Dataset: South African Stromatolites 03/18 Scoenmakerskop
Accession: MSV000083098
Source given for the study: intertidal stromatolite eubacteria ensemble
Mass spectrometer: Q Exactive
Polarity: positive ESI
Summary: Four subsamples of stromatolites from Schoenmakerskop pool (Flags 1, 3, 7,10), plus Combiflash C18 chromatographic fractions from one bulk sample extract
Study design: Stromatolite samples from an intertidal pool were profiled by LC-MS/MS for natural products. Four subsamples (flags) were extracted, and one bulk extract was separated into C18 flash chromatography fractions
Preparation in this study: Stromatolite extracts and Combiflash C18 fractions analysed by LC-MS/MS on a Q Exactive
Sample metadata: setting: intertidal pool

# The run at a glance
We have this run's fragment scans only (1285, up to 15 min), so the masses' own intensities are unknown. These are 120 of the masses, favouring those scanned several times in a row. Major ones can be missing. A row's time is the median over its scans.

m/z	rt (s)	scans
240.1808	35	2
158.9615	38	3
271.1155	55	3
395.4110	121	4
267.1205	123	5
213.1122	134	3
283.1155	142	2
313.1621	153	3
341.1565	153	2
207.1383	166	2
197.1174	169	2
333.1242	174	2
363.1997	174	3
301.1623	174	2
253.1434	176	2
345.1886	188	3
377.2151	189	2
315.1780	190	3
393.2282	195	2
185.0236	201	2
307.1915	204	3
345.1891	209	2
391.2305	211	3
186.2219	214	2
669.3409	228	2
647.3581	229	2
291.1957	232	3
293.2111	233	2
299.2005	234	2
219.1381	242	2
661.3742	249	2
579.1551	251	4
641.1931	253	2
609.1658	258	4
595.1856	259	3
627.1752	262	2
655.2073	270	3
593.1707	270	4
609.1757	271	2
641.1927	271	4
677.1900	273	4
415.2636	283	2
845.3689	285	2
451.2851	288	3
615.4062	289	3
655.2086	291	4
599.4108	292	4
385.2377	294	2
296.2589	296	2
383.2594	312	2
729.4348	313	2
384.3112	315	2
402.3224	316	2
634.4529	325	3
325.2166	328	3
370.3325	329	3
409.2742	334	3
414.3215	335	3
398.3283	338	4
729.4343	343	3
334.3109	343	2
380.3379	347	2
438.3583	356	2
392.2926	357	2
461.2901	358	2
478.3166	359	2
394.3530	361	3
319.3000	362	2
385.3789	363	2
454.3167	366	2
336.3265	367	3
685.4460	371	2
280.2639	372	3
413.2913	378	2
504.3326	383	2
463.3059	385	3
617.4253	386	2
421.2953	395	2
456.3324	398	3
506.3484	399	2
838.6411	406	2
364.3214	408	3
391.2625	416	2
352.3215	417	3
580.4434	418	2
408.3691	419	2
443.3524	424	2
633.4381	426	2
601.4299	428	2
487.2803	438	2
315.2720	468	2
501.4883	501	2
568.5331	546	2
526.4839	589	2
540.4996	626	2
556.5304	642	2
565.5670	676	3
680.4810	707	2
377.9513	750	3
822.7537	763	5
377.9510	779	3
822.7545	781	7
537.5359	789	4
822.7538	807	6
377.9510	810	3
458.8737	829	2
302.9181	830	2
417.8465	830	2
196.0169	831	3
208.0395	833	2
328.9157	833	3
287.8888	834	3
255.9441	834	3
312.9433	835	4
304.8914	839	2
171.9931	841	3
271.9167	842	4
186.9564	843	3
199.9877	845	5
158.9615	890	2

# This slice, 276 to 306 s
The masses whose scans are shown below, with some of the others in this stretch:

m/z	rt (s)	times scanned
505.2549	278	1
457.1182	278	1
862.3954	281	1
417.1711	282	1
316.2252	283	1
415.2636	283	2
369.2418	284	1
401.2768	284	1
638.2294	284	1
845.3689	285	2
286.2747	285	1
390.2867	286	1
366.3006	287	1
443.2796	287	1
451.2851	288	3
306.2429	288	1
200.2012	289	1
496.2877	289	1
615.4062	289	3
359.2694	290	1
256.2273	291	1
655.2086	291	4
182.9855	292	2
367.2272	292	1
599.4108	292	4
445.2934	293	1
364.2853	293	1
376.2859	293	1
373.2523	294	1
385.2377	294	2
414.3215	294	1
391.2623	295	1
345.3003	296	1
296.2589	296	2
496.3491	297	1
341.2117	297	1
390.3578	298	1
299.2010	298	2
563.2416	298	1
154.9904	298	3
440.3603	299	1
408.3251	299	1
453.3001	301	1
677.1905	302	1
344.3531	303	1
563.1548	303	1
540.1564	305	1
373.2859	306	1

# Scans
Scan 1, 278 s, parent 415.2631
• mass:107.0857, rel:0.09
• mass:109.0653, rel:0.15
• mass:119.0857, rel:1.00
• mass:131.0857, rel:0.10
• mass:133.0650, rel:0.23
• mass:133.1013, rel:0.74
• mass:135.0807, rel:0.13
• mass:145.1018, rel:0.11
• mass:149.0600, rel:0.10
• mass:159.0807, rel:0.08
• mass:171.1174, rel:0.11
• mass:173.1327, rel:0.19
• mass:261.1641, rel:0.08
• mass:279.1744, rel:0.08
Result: Best ion formula, uncertain: C29H35O2+. (p = 0.71).
Structure candidates for C29H34O2 [M+H]+, most likely first: CC#CC1(O)CCC2C3CCC4=CC(=O)CCC4=C3C(c3ccc(C)c(C)c3)CC21C 5%; CC#CC1(O)CCC2C3CCC4=CC(=O)CCC4=C3C(c3ccc(CC)cc3)CC21C 5%; something else 90%
Peak assignments: 107.0857: C8H11+; 109.0653: C7H9O+; 119.0857: C9H11+; 131.0857: C10H11+; 133.0650: C9H9O+; 133.1013: C10H13+; 135.0807: C9H11O+; 145.1018: C11H13+; 149.0600: C9H9O2+; 159.0807: C11H11O+; 171.1174: C13H15+; 173.1327: C13H17+; 261.1641: C20H21+ (loss of C9H14O2); 279.1744: C20H23O+ (loss of C9H12O)

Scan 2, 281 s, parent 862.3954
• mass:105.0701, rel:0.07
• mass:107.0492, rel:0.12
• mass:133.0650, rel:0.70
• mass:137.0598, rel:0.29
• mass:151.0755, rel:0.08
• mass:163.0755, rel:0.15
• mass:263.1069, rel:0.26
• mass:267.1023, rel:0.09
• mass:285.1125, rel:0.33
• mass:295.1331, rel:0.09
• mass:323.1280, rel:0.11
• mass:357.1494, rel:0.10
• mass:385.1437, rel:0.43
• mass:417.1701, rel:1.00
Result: Fragments with one fitting formula: 107.0492 C7H7O+, 105.0701 C8H9+.

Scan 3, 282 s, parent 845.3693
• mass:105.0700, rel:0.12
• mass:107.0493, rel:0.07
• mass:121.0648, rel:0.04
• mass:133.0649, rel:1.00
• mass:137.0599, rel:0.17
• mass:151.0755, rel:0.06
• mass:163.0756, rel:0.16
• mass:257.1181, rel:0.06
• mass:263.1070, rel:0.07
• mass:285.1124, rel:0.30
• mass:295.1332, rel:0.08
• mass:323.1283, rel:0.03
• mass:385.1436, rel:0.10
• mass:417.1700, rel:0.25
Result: Fragments with one fitting formula: 107.0493 C7H7O+, 105.0700 C8H9+.

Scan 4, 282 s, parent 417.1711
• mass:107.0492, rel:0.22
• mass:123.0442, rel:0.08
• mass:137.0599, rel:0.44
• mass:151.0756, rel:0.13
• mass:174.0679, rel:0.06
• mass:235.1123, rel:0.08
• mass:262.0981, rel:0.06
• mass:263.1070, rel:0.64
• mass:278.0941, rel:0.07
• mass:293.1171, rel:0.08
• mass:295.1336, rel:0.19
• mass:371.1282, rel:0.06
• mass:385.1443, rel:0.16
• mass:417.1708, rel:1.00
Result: Best ion formula, uncertain: C26H25O5+. (p = 0.59).
Peak assignments: 107.0492: C7H7O+; 123.0442: C7H7O2+; 137.0599: C8H9O2+; 151.0756: C9H11O2+; 235.1123: C17H15O+ (loss of C9H10O4); 263.1070: C18H15O2+ (loss of C8H10O3); 278.0941: C18H14O3+•; 293.1171: C19H17O3+ (loss of C7H8O2); 295.1336: C19H19O3+ (loss of C7H6O2); 371.1282: C24H19O4+ (loss of C2H6O); 385.1443: C25H21O4+ (loss of CH4O); 417.1708: C26H25O5+ precursor

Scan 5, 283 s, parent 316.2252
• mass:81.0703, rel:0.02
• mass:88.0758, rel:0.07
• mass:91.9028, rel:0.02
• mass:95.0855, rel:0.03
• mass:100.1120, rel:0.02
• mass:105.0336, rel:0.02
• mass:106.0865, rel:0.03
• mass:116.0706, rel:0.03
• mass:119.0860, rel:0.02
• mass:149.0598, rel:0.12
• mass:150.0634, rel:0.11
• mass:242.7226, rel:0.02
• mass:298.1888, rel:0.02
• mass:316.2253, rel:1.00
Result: The ion is C18H31NNaO2+. Another ion of the same compound would help confirm this. (p = 0.94).
Peak assignments: 81.0703: C6H9+; 88.0758: C4H10NO+; 95.0855: C7H11+; 100.1120: C6H14N+; 105.0336: C7H5O+; 106.0865: C4H12NO2+; 116.0706: C5H10NO2+; 119.0860: C9H11+ (loss of C9H20NNaO2); 149.0598: C9H9O2+; 316.2253: C18H31NNaO2+ precursor

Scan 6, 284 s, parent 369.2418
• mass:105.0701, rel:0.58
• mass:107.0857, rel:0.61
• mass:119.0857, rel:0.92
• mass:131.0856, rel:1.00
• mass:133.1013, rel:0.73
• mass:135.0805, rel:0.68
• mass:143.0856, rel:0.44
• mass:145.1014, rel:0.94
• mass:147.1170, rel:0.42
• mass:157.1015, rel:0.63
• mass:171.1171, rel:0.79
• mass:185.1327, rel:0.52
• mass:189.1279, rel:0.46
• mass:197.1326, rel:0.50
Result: The ion is C24H33O3+. (p = 0.99).
Peak assignments: 105.0701: C8H9+; 107.0857: C8H11+; 119.0857: C9H11+; 131.0856: C10H11+; 133.1013: C10H13+; 135.0805: C9H11O+; 143.0856: C11H11+; 145.1014: C11H13+; 147.1170: C11H15+; 157.1015: C12H13+; 171.1171: C13H15+ (loss of C11H18O3); 185.1327: C14H17+ (loss of C10H16O3); 189.1279: C13H17O+ (loss of C11H16O2); 197.1326: C15H17+ (loss of C9H16O3)

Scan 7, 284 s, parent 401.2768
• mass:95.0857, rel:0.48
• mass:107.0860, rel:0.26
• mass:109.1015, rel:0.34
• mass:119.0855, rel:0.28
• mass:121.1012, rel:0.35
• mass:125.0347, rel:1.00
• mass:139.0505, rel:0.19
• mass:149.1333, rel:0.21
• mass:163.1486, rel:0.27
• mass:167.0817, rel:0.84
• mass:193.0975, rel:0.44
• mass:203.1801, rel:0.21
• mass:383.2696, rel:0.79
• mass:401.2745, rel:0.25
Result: Fragments with one fitting formula: 167.0817 C8H11N2O2+, 163.1486 C12H19+, 149.1333 C11H17+, 139.0505 C6H7N2O2+, 125.0347 C5H5N2O2+, 121.1012 C9H13+, 119.0855 C9H11+, 109.1015 C8H13+, 107.0860 C8H11+, 95.0857 C7H11+.

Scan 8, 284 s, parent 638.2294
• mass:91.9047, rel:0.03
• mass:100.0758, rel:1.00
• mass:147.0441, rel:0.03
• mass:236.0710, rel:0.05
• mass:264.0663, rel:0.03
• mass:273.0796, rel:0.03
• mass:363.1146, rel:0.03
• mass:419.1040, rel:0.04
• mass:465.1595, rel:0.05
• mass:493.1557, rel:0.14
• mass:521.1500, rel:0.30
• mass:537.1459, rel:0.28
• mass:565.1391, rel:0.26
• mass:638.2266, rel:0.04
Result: The ion is best explained as C26H40NO17+.
Peak assignments: 236.0710: C15H10NO2+; 465.1595: C19H29O13+ (loss of C7H11NO4); 493.1557: C20H29O14+ (loss of C6H11NO3); 521.1500: C21H29O15+ (loss of C5H11NO2); 537.1459: C21H29O16+ (loss of C5H11NO); 565.1391: C22H29O17+ (loss of C4H11N); 638.2266: C26H40NO17+ precursor

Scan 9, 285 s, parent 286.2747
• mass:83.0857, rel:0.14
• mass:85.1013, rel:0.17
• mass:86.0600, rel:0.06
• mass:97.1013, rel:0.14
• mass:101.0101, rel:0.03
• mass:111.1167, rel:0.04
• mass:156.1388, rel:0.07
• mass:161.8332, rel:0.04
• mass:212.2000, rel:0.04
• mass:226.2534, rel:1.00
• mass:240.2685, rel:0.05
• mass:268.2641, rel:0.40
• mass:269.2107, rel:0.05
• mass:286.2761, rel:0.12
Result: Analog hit: N-(10-hydroxy-10-methylundecyl)acetamide | CC(=O)NCCCCCCCCCC(C)(C)O | [M+H]+ | delta +42.0470 | +C3H6. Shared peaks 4, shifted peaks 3. So [M+H]+ of C17H35NO2. The link is tentative.
Peak assignments: 83.0857: C6H11+; 85.1013: C6H13+; 97.1013: C7H13+ (loss of C10H23NO2); 111.1167: C8H15+ (loss of C9H21NO2); 156.1388: C9H18NO+ (loss of C8H18O); 226.2534: C15H32N+ (loss of C2H4O2); 268.2641: C17H34NO+ (loss of H2O); 286.2761: C17H36NO2+ precursor

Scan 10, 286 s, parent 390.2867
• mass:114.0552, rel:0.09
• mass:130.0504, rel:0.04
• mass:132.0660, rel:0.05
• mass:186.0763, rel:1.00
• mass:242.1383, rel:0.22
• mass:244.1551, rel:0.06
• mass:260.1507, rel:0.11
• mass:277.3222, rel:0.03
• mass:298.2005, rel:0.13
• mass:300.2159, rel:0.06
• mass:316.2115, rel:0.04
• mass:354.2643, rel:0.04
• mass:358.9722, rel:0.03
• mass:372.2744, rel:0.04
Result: Formula candidates: C20H40NO6+, score 0.74. Top candidate: [M+H]+ of C20H39NO6. If C20H40NO6+: peaks explained: 354.2643 C20H36NO4+, 300.2159 C16H30NO4+, 260.1507 C12H22NO5+, 244.1551 C12H22NO4+, 186.0763 C8H12NO4+, 132.0660 C5H10NO3+, 114.0552 C5H8NO2+.

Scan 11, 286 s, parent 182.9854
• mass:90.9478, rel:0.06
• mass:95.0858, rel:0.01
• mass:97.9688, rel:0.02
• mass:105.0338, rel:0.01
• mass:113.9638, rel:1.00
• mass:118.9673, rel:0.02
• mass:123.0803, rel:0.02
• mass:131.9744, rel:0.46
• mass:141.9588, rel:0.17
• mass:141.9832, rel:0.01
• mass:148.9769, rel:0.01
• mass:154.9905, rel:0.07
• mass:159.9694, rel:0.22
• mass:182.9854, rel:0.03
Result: Likely inorganic or metal-containing ion. (p = 0.80)

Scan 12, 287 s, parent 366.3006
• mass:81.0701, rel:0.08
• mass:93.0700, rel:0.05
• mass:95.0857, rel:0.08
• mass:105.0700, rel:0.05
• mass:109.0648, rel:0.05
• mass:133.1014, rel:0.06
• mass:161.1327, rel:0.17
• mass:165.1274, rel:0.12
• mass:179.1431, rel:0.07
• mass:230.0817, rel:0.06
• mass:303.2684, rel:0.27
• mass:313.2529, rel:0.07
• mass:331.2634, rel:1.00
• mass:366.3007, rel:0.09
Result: The ion is C22H40NO3+. (p = 1.00).
Peak assignments: 81.0701: C6H9+; 93.0700: C7H9+; 95.0857: C7H11+; 105.0700: C8H9+; 109.0648: C7H9O+; 133.1014: C10H13+; 161.1327: C12H17+; 165.1274: C11H17O+; 179.1431: C12H19O+ (loss of C10H21NO2); 303.2684: C21H35O+ (loss of CH5NO2); 313.2529: C22H33O+ (loss of 2 H2O + NH3); 331.2634: C22H35O2+ (loss of H2O + NH3); 366.3007: C22H40NO3+ precursor

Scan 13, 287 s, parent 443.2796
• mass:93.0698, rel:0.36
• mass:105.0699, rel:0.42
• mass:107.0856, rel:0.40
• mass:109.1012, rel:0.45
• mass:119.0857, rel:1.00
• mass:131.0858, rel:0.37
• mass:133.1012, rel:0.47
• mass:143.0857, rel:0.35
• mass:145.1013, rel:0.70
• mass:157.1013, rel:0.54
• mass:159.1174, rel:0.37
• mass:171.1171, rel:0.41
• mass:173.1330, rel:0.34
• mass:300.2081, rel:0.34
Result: Level 3: related to the [M+H]+ ion of Bufalin, CC12CCC(O)CC1CCC1C2CCC2(C)C(c3ccc(=O)oc3)CCC12O, with +C3H4O (+56.0262 Da). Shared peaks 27, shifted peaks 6. Formula C27H38O5, [M+H]+. The link is tentative.
Peak assignments: 93.0698: C7H9+; 105.0699: C8H9+; 107.0856: C8H11+; 109.1012: C8H13+; 119.0857: C9H11+; 131.0858: C10H11+; 133.1012: C10H13+; 143.0857: C11H11+; 145.1013: C11H13+; 157.1013: C12H13+; 159.1174: C12H15+; 171.1171: C13H15+; 173.1330: C13H17+

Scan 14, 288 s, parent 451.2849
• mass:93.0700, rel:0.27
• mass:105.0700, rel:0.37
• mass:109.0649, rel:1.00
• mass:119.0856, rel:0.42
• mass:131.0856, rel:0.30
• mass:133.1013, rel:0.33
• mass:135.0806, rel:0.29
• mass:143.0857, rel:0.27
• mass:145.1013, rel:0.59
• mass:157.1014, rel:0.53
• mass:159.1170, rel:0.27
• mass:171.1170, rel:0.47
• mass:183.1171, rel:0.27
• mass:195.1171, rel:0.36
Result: Best ion formula, uncertain: C29H39O4+. (p = 0.77).
Peak assignments: 93.0700: C7H9+; 105.0700: C8H9+; 109.0649: C7H9O+; 119.0856: C9H11+; 131.0856: C10H11+; 133.1013: C10H13+; 135.0806: C9H11O+; 143.0857: C11H11+; 145.1013: C11H13+; 157.1014: C12H13+; 159.1170: C12H15+; 171.1170: C13H15+; 183.1171: C14H15+; 195.1171: C15H15+

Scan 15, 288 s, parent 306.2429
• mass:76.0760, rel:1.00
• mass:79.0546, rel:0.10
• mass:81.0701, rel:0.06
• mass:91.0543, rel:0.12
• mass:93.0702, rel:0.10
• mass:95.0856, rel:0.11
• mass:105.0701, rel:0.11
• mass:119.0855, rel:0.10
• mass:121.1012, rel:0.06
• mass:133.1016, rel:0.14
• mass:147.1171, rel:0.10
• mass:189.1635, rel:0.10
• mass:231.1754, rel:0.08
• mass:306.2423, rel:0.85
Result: The ion is C19H32NO2+. (p = 1.00).
Peak assignments: 76.0760: C3H10NO+; 79.0546: C6H7+; 81.0701: C6H9+; 91.0543: C7H7+; 93.0702: C7H9+; 95.0856: C7H11+; 105.0701: C8H9+; 119.0855: C9H11+ (loss of C10H21NO2); 121.1012: C9H13+ (loss of C10H19NO2); 133.1016: C10H13+ (loss of C9H19NO2); 147.1171: C11H15+ (loss of C8H17NO2); 189.1635: C14H21+ (loss of C5H11NO2); 231.1754: C16H23O+ (loss of C3H9NO); 306.2423: C19H32NO2+ precursor

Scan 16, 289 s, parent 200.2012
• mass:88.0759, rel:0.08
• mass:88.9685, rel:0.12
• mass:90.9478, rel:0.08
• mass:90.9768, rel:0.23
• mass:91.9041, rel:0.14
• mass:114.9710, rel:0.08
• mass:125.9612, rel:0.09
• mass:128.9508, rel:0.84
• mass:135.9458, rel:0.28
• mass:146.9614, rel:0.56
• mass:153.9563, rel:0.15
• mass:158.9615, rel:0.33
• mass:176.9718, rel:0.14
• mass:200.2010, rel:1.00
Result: Best ion formula, uncertain: C12H26NO+. Much of the strong signal is not assigned to this ion.

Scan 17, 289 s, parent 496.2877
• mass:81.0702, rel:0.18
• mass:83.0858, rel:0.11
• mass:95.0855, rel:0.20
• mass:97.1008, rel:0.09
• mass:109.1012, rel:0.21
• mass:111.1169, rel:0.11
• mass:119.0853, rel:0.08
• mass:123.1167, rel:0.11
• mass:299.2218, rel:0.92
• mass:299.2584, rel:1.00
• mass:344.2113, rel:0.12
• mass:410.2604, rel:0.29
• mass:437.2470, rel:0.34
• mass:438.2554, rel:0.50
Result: Fragments with one fitting formula: 123.1167 C9H15+, 119.0853 C9H11+, 111.1169 C8H15+, 109.1012 C8H13+, 97.1008 C7H13+, 95.0855 C7H11+, 83.0858 C6H11+, 81.0702 C6H9+.

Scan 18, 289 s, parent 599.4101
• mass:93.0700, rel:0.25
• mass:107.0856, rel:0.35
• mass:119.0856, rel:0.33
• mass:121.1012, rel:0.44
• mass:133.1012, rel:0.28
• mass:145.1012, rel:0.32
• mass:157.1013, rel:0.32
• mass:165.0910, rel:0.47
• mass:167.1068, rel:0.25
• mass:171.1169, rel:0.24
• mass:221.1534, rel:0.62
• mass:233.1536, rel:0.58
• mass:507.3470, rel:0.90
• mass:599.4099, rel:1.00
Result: The ion is C40H55O4+. (p = 0.99). Likely class: Prenol lipids.
Peak assignments: 93.0700: C7H9+; 107.0856: C8H11+; 119.0856: C9H11+; 121.1012: C9H13+; 133.1012: C10H13+; 145.1012: C11H13+; 157.1013: C12H13+; 165.0910: C10H13O2+; 167.1068: C10H15O2+; 171.1169: C13H15+; 221.1534: C14H21O2+; 233.1536: C15H21O2+; 507.3470: C33H47O4+ (loss of C7H8); 599.4099: C40H55O4+ precursor

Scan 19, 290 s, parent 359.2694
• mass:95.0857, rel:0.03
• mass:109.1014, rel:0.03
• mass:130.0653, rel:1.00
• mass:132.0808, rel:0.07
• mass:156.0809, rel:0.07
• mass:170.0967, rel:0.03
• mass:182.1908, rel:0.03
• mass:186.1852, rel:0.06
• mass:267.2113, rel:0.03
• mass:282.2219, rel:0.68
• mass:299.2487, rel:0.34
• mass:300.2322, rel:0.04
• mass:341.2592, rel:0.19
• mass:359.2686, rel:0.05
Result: Ion C22H35N2O2+, likely [M+H]+ of C22H34N2O2; structure open. (p = 0.99). Likely class: Indoles and derivatives.
Structure candidates for C22H34N2O2 [M+H]+, most likely first: CCCCCCCCCC(O)C(Cc1c[nH]c2ccccc12)NC(C)=O (in silico) 20%; something else 80%
Peak assignments: 130.0653: C9H8N+; 132.0808: C9H10N+; 156.0809: C11H10N+; 186.1852: C11H24NO+ (loss of C11H11NO); 282.2219: C20H28N+ (loss of C2H7NO2); 299.2487: C20H31N2+ (loss of C2H4O2); 341.2592: C22H33N2O+ (loss of H2O); 359.2686: C22H35N2O2+ precursor

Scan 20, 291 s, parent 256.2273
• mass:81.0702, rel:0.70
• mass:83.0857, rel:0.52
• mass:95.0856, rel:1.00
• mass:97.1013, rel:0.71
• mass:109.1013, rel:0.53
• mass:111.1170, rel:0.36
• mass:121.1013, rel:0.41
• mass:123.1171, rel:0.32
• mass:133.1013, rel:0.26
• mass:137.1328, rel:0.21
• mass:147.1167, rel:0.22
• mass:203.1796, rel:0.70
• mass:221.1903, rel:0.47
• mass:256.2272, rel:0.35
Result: The ion is C15H30NO2+. (p = 0.99).
Peak assignments: 81.0702: C6H9+ (loss of C9H21NO2); 83.0857: C6H11+ (loss of C9H19NO2); 95.0856: C7H11+ (loss of C8H19NO2); 97.1013: C7H13+ (loss of C8H17NO2); 109.1013: C8H13+ (loss of C7H17NO2); 111.1170: C8H15+ (loss of C7H15NO2); 121.1013: C9H13+; 123.1171: C9H15+ (loss of C6H15NO2); 133.1013: C10H13+; 137.1328: C10H17+ (loss of C5H13NO2); 203.1796: C15H23+ (loss of 2 H2O + NH3); 221.1903: C15H25O+ (loss of H2O + NH3); 256.2272: C15H30NO2+ precursor

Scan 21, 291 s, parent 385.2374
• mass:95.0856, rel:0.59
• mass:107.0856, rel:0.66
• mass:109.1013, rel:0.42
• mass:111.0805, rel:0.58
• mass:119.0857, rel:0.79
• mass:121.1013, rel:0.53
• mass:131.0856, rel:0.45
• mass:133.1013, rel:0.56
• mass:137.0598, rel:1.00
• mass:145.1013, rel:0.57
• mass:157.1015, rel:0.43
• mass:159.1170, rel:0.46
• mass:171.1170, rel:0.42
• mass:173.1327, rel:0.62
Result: The ion is C24H33O4+. (p = 1.00).
Peak assignments: 95.0856: C7H11+; 107.0856: C8H11+; 109.1013: C8H13+; 111.0805: C7H11O+; 119.0857: C9H11+; 121.1013: C9H13+; 131.0856: C10H11+; 133.1013: C10H13+; 137.0598: C8H9O2+; 145.1013: C11H13+; 157.1015: C12H13+; 159.1170: C12H15+; 171.1170: C13H15+; 173.1327: C13H17+

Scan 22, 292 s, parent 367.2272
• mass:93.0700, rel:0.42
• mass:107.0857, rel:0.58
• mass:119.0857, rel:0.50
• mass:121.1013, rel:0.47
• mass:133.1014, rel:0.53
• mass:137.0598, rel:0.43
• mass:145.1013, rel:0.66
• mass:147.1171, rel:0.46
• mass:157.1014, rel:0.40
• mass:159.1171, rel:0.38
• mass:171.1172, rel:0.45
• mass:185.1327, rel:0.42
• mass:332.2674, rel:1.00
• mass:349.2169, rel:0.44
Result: The ion is C24H31O3+. (p = 1.00).
Peak assignments: 93.0700: C7H9+; 107.0857: C8H11+; 119.0857: C9H11+; 121.1013: C9H13+; 133.1014: C10H13+; 137.0598: C8H9O2+; 145.1013: C11H13+; 147.1171: C11H15+; 157.1014: C12H13+; 159.1171: C12H15+; 171.1172: C13H15+ (loss of C11H16O3); 185.1327: C14H17+ (loss of C10H14O3); 349.2169: C24H29O2+ (loss of H2O)

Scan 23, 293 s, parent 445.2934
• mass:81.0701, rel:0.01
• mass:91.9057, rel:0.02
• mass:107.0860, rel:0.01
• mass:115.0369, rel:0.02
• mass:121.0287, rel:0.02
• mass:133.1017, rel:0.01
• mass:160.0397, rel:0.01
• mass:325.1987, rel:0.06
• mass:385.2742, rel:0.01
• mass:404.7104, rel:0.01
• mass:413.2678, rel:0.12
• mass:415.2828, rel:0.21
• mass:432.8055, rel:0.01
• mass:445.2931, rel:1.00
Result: Best ion formula, uncertain: C25H42NaO5+. (p = 0.56).
Peak assignments: 81.0701: C6H9+; 107.0860: C8H11+; 115.0369: C3H8NaO3+; 121.0287: C7H5O2+; 133.1017: C10H13+; 325.1987: C16H30NaO5+ (loss of C9H12); 385.2742: C25H37O3+; 413.2678: C24H38NaO4+ (loss of CH4O); 415.2828: C24H40NaO4+ (loss of CH2O); 445.2931: C25H42NaO5+ precursor

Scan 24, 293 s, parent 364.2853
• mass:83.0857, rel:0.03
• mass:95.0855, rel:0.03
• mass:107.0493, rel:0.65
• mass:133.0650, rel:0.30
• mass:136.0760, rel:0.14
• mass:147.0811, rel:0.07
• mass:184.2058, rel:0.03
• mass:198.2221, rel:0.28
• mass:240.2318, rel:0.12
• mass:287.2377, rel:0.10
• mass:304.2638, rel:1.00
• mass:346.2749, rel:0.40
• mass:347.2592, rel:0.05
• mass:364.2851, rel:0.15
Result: [M+H]+ of C22H37NO3; probably Vitroprocine E, CCCCCCCCCCCC(O)C(Cc1ccc(O)cc1)NC(C)=O or a near isomer. (p = 0.80). Likely class: Benzene and substituted derivatives.
Peak assignments: 107.0493: C7H7O+; 133.0650: C9H9O+; 136.0760: C8H10NO+; 147.0811: C10H11O+; 198.2221: C13H28N+ (loss of C9H10O3); 240.2318: C15H30NO+ (loss of C7H8O2); 287.2377: C20H31O+ (loss of C2H7NO2); 304.2638: C20H34NO+ (loss of C2H4O2); 346.2749: C22H36NO2+ (loss of H2O); 347.2592: C22H35O3+ (loss of NH3); 364.2851: C22H38NO3+ precursor

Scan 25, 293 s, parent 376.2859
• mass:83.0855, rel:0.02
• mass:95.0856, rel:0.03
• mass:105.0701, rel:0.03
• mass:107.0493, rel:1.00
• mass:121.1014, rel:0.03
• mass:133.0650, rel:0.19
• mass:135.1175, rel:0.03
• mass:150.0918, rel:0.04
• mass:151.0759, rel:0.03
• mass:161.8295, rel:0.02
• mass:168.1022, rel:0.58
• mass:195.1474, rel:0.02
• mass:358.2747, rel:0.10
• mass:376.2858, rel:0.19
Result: The ion is C23H38NO3+. (p = 0.92). Likely class: Benzene and substituted derivatives.
Peak assignments: 107.0493: C7H7O+; 133.0650: C9H9O+; 168.1022: C9H14NO2+; 358.2747: C23H36NO2+ (loss of H2O); 376.2858: C23H38NO3+ precursor

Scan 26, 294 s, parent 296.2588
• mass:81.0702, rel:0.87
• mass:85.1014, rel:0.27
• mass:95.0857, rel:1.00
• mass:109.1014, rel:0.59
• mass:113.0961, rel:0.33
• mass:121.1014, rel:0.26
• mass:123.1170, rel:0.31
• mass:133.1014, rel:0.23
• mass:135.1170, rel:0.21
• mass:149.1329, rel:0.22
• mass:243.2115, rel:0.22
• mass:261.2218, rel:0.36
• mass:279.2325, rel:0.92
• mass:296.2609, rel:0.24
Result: The ion is C18H34NO2+. (p = 1.00).
Peak assignments: 81.0702: C6H9+; 85.1014: C6H13+; 95.0857: C7H11+; 109.1014: C8H13+ (loss of C10H21NO2); 113.0961: C7H13O+ (loss of C11H21NO); 121.1014: C9H13+ (loss of C9H21NO2); 123.1170: C9H15+ (loss of C9H19NO2); 133.1014: C10H13+; 135.1170: C10H15+ (loss of C8H19NO2); 149.1329: C11H17+ (loss of C7H17NO2); 243.2115: C18H27+ (loss of 2 H2O + NH3); 261.2218: C18H29O+ (loss of H2O + NH3); 279.2325: C18H31O2+ (loss of NH3); 296.2609: C18H34NO2+ precursor

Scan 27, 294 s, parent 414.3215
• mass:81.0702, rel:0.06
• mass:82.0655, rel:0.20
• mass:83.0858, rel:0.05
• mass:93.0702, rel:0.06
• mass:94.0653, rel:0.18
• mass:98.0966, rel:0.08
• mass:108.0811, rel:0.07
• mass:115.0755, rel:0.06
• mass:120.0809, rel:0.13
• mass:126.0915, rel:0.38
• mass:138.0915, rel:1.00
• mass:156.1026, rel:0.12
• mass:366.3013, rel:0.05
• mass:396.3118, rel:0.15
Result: Best ion formula, uncertain: C23H44NO5+. (p = 0.89).
Peak assignments: 81.0702: C6H9+; 82.0655: C5H8N+; 83.0858: C6H11+; 93.0702: C7H9+; 94.0653: C6H8N+; 98.0966: C6H12N+; 108.0811: C7H10N+; 115.0755: C6H11O2+; 120.0809: C8H10N+; 126.0915: C7H12NO+; 138.0915: C8H12NO+; 156.1026: C8H14NO2+; 366.3013: C22H40NO3+ (loss of CH4O2); 396.3118: C23H42NO4+ (loss of H2O)

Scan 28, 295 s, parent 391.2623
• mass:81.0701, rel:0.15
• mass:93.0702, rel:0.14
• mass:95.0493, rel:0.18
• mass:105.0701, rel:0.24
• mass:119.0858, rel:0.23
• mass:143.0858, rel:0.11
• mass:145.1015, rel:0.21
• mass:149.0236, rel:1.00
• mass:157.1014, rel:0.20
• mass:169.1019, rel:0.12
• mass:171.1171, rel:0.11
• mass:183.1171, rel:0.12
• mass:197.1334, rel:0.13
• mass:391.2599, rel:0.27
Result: Best ion formula, uncertain: C27H35O2+. A better scan would help confirm this. (p = 0.67).
Peak assignments: 81.0701: C6H9+; 93.0702: C7H9+; 95.0493: C6H7O+; 105.0701: C8H9+; 119.0858: C9H11+; 143.0858: C11H11+; 145.1015: C11H13+; 157.1014: C12H13+; 169.1019: C13H13+; 171.1171: C13H15+; 183.1171: C14H15+; 197.1334: C15H17+ (loss of C12H18O2); 391.2599: C27H35O2+ precursor

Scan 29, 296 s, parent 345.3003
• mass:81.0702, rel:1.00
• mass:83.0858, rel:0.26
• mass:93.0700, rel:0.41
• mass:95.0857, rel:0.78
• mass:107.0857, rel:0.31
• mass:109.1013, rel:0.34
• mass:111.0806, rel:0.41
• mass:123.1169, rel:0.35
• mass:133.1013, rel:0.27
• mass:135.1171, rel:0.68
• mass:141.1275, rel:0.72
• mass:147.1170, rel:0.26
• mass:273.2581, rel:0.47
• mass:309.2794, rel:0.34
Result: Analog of 8-hydroxy-8-(3-octyloxiran-2-yl)octanoic acid (CCCCCCCCC1OC1C(O)CCCCCCC(=O)O); mass difference +30.0470, +C2H6. 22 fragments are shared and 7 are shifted. Formula C20H40O4, [M+H]+. The scaffold is a hypothesis.
Peak assignments: 81.0702: C6H9+; 83.0858: C6H11+; 93.0700: C7H9+; 95.0857: C7H11+; 107.0857: C8H11+; 109.1013: C8H13+; 111.0806: C7H11O+; 123.1169: C9H15+; 135.1171: C10H15+; 141.1275: C9H17O+; 147.1170: C11H15+; 273.2581: C20H33+; 309.2794: C20H37O2+ (loss of 2 H2O)

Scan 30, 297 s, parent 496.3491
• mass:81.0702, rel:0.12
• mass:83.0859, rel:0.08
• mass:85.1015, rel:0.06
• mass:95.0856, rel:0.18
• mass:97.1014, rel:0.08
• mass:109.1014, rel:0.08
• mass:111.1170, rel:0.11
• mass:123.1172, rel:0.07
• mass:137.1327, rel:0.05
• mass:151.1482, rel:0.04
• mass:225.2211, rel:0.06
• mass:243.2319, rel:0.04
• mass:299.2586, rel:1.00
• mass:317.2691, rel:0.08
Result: Probably MGMG 15:0, C24H46O9, as [M+NH4]+. (p = 0.81).
Peak assignments: 81.0702: C6H9+; 83.0859: C6H11+; 85.1015: C6H13+; 95.0856: C7H11+; 97.1014: C7H13+; 109.1014: C8H13+; 111.1170: C8H15+; 123.1172: C9H15+; 137.1327: C10H17+; 151.1482: C11H19+; 225.2211: C15H29O+; 243.2319: C15H31O2+; 299.2586: C18H35O3+ (loss of C6H15NO6); 317.2691: C18H37O4+ (loss of C6H13NO5)

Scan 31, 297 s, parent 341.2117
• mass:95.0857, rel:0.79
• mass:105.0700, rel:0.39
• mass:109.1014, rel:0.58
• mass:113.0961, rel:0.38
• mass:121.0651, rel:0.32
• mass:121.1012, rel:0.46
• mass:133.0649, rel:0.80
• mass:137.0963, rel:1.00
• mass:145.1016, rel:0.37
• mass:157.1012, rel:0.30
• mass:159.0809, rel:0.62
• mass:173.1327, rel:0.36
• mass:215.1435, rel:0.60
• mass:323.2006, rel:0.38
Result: The ion is C22H29O3+. (p = 1.00).
Peak assignments: 95.0857: C7H11+; 105.0700: C8H9+; 109.1014: C8H13+; 113.0961: C7H13O+; 121.0651: C8H9O+; 121.1012: C9H13+; 133.0649: C9H9O+; 137.0963: C9H13O+; 145.1016: C11H13+ (loss of C11H16O3); 157.1012: C12H13+ (loss of C10H16O3); 159.0809: C11H11O+ (loss of C11H18O2); 173.1327: C13H17+ (loss of C9H12O3); 215.1435: C15H19O+ (loss of C7H10O2); 323.2006: C22H27O2+ (loss of H2O)

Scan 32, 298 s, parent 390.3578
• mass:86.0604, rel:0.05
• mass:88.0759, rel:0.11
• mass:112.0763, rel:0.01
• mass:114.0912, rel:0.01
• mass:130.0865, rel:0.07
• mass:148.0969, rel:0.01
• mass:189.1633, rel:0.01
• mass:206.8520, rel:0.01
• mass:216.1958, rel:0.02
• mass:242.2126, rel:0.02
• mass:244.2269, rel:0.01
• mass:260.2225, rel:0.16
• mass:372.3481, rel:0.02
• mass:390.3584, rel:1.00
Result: Ion C22H48NO4+, likely [M+H]+ of C22H47NO4; structure open. (p = 1.00).
Structure candidates for C22H47NO4 [M+H]+, most likely first: 1-[(2-hydroxy-3-octoxypropyl)amino]-3-octoxypropan-2-ol, CCCCCCCCOCC(O)CNCC(O)COCCCCCCCC 10%; something else 90%
Peak assignments: 86.0604: C4H8NO+; 88.0759: C4H10NO+; 112.0763: C6H10NO+; 114.0912: C6H12NO+; 130.0865: C6H12NO2+; 148.0969: C6H14NO3+; 189.1633: C14H21+; 216.1958: C12H26NO2+ (loss of C10H22O2); 244.2269: C14H30NO2+ (loss of C8H18O2); 260.2225: C14H30NO3+ (loss of C8H18O); 372.3481: C22H46NO3+ (loss of H2O); 390.3584: C22H48NO4+ precursor

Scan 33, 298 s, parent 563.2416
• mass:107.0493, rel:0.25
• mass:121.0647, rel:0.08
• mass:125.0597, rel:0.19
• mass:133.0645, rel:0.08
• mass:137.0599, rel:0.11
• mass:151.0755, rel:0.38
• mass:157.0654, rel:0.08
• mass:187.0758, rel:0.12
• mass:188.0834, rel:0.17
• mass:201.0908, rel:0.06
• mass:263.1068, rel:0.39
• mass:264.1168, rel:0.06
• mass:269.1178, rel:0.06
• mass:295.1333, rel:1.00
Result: Fragments with one fitting formula: 107.0493 C7H7O+. Formula candidates: C19H39N4O15+, score 0.10; C36H35O6+, score 0.08.

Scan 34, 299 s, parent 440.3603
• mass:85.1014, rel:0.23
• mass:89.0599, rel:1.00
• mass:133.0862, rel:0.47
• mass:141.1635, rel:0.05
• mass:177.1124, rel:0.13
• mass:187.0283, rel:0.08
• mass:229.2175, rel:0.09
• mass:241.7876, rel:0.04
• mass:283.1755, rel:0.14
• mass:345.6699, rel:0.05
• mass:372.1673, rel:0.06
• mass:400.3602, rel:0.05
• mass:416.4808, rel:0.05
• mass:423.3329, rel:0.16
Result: Ion C22H50NO7+, likely [M+NH4]+ of C22H46O7; structure open. (p = 0.97). Likely class: Organooxygen compounds.
Structure candidates for C22H46O7 [M+NH4]+, most likely first: CCCCCCCCCCOCCOCCOCCOCCOCCOCCO 45%; CC(C)CCCCCCCOCCOCCOCCOCCOCCOCCO 6%; something else 49%
Peak assignments: 85.1014: C6H13+; 89.0599: C4H9O2+; 133.0862: C6H13O3+; 141.1635: C10H21+; 177.1124: C8H17O4+; 229.2175: C14H29O2+; 283.1755: C12H27O7+ (loss of C10H23N); 423.3329: C22H47O7+ (loss of NH3)

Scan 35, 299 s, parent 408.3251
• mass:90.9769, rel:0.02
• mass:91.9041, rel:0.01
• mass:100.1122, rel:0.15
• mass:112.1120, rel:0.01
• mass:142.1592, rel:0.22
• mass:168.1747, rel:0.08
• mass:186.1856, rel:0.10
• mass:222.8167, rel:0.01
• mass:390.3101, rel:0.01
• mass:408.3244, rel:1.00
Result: Fragments with one fitting formula: 168.1747 C11H22N+, 142.1592 C9H20N+, 100.1122 C6H14N+. Formula candidates: C28H42NO+, score 0.37; C21H47NO4P+, score 0.14.

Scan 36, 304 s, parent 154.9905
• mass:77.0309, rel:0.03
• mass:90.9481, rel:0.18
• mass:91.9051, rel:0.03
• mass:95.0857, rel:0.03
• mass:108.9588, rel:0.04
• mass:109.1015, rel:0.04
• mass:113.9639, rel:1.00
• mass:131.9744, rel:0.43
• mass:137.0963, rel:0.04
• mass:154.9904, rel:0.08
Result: Probably not a sample metabolite as such: iron adduct ion, FeC4H7N2O+. (p = 0.92)

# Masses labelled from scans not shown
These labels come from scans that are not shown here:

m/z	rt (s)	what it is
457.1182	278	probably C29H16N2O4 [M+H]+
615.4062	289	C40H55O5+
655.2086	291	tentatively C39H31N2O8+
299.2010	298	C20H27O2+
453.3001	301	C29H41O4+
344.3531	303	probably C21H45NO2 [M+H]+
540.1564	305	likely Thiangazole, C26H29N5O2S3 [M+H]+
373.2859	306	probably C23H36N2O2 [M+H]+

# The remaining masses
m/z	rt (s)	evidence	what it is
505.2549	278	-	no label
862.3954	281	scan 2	no label
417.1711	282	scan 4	tentatively C26H25O5+
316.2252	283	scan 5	probably C18H31NNaO2+
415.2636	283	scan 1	tentatively C29H35O2+
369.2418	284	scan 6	C24H33O3+
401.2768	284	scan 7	no label
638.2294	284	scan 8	C26H40NO17+
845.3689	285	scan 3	no label
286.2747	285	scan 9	probably C17H35NO2 [M+H]+
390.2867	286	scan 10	no label
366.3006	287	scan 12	C22H40NO3+
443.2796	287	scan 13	probably C27H38O5 [M+H]+
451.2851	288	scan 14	tentatively C29H39O4+
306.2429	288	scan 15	C19H32NO2+
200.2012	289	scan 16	tentatively C12H26NO+ (the spectrum may be mixed)
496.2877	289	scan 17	no label
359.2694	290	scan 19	probably C22H34N2O2 [M+H]+
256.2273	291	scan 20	C15H30NO2+
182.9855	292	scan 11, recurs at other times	probably an inorganic or metal-containing ion (perhaps background, or a peak's tail)
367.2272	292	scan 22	C24H31O3+
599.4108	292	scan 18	C40H55O4+
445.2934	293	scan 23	tentatively C25H42NaO5+
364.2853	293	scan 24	likely Vitroprocine E or an isomer, C22H37NO3 [M+H]+
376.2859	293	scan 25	C23H38NO3+
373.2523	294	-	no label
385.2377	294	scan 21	C24H33O4+
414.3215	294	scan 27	tentatively C23H44NO5+
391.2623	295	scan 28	tentatively C27H35O2+
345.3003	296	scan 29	probably C20H40O4 [M+H]+
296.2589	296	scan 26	C18H34NO2+
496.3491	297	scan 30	likely MGMG 15:0, C24H46O9 [M+NH4]+
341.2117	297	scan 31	C22H29O3+
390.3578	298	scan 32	probably C22H47NO4 [M+H]+
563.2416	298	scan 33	no label
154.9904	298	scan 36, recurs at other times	probably an iron adduct ion (perhaps background, or a peak's tail)
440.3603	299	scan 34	probably C22H46O7 [M+NH4]+
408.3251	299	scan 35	no label
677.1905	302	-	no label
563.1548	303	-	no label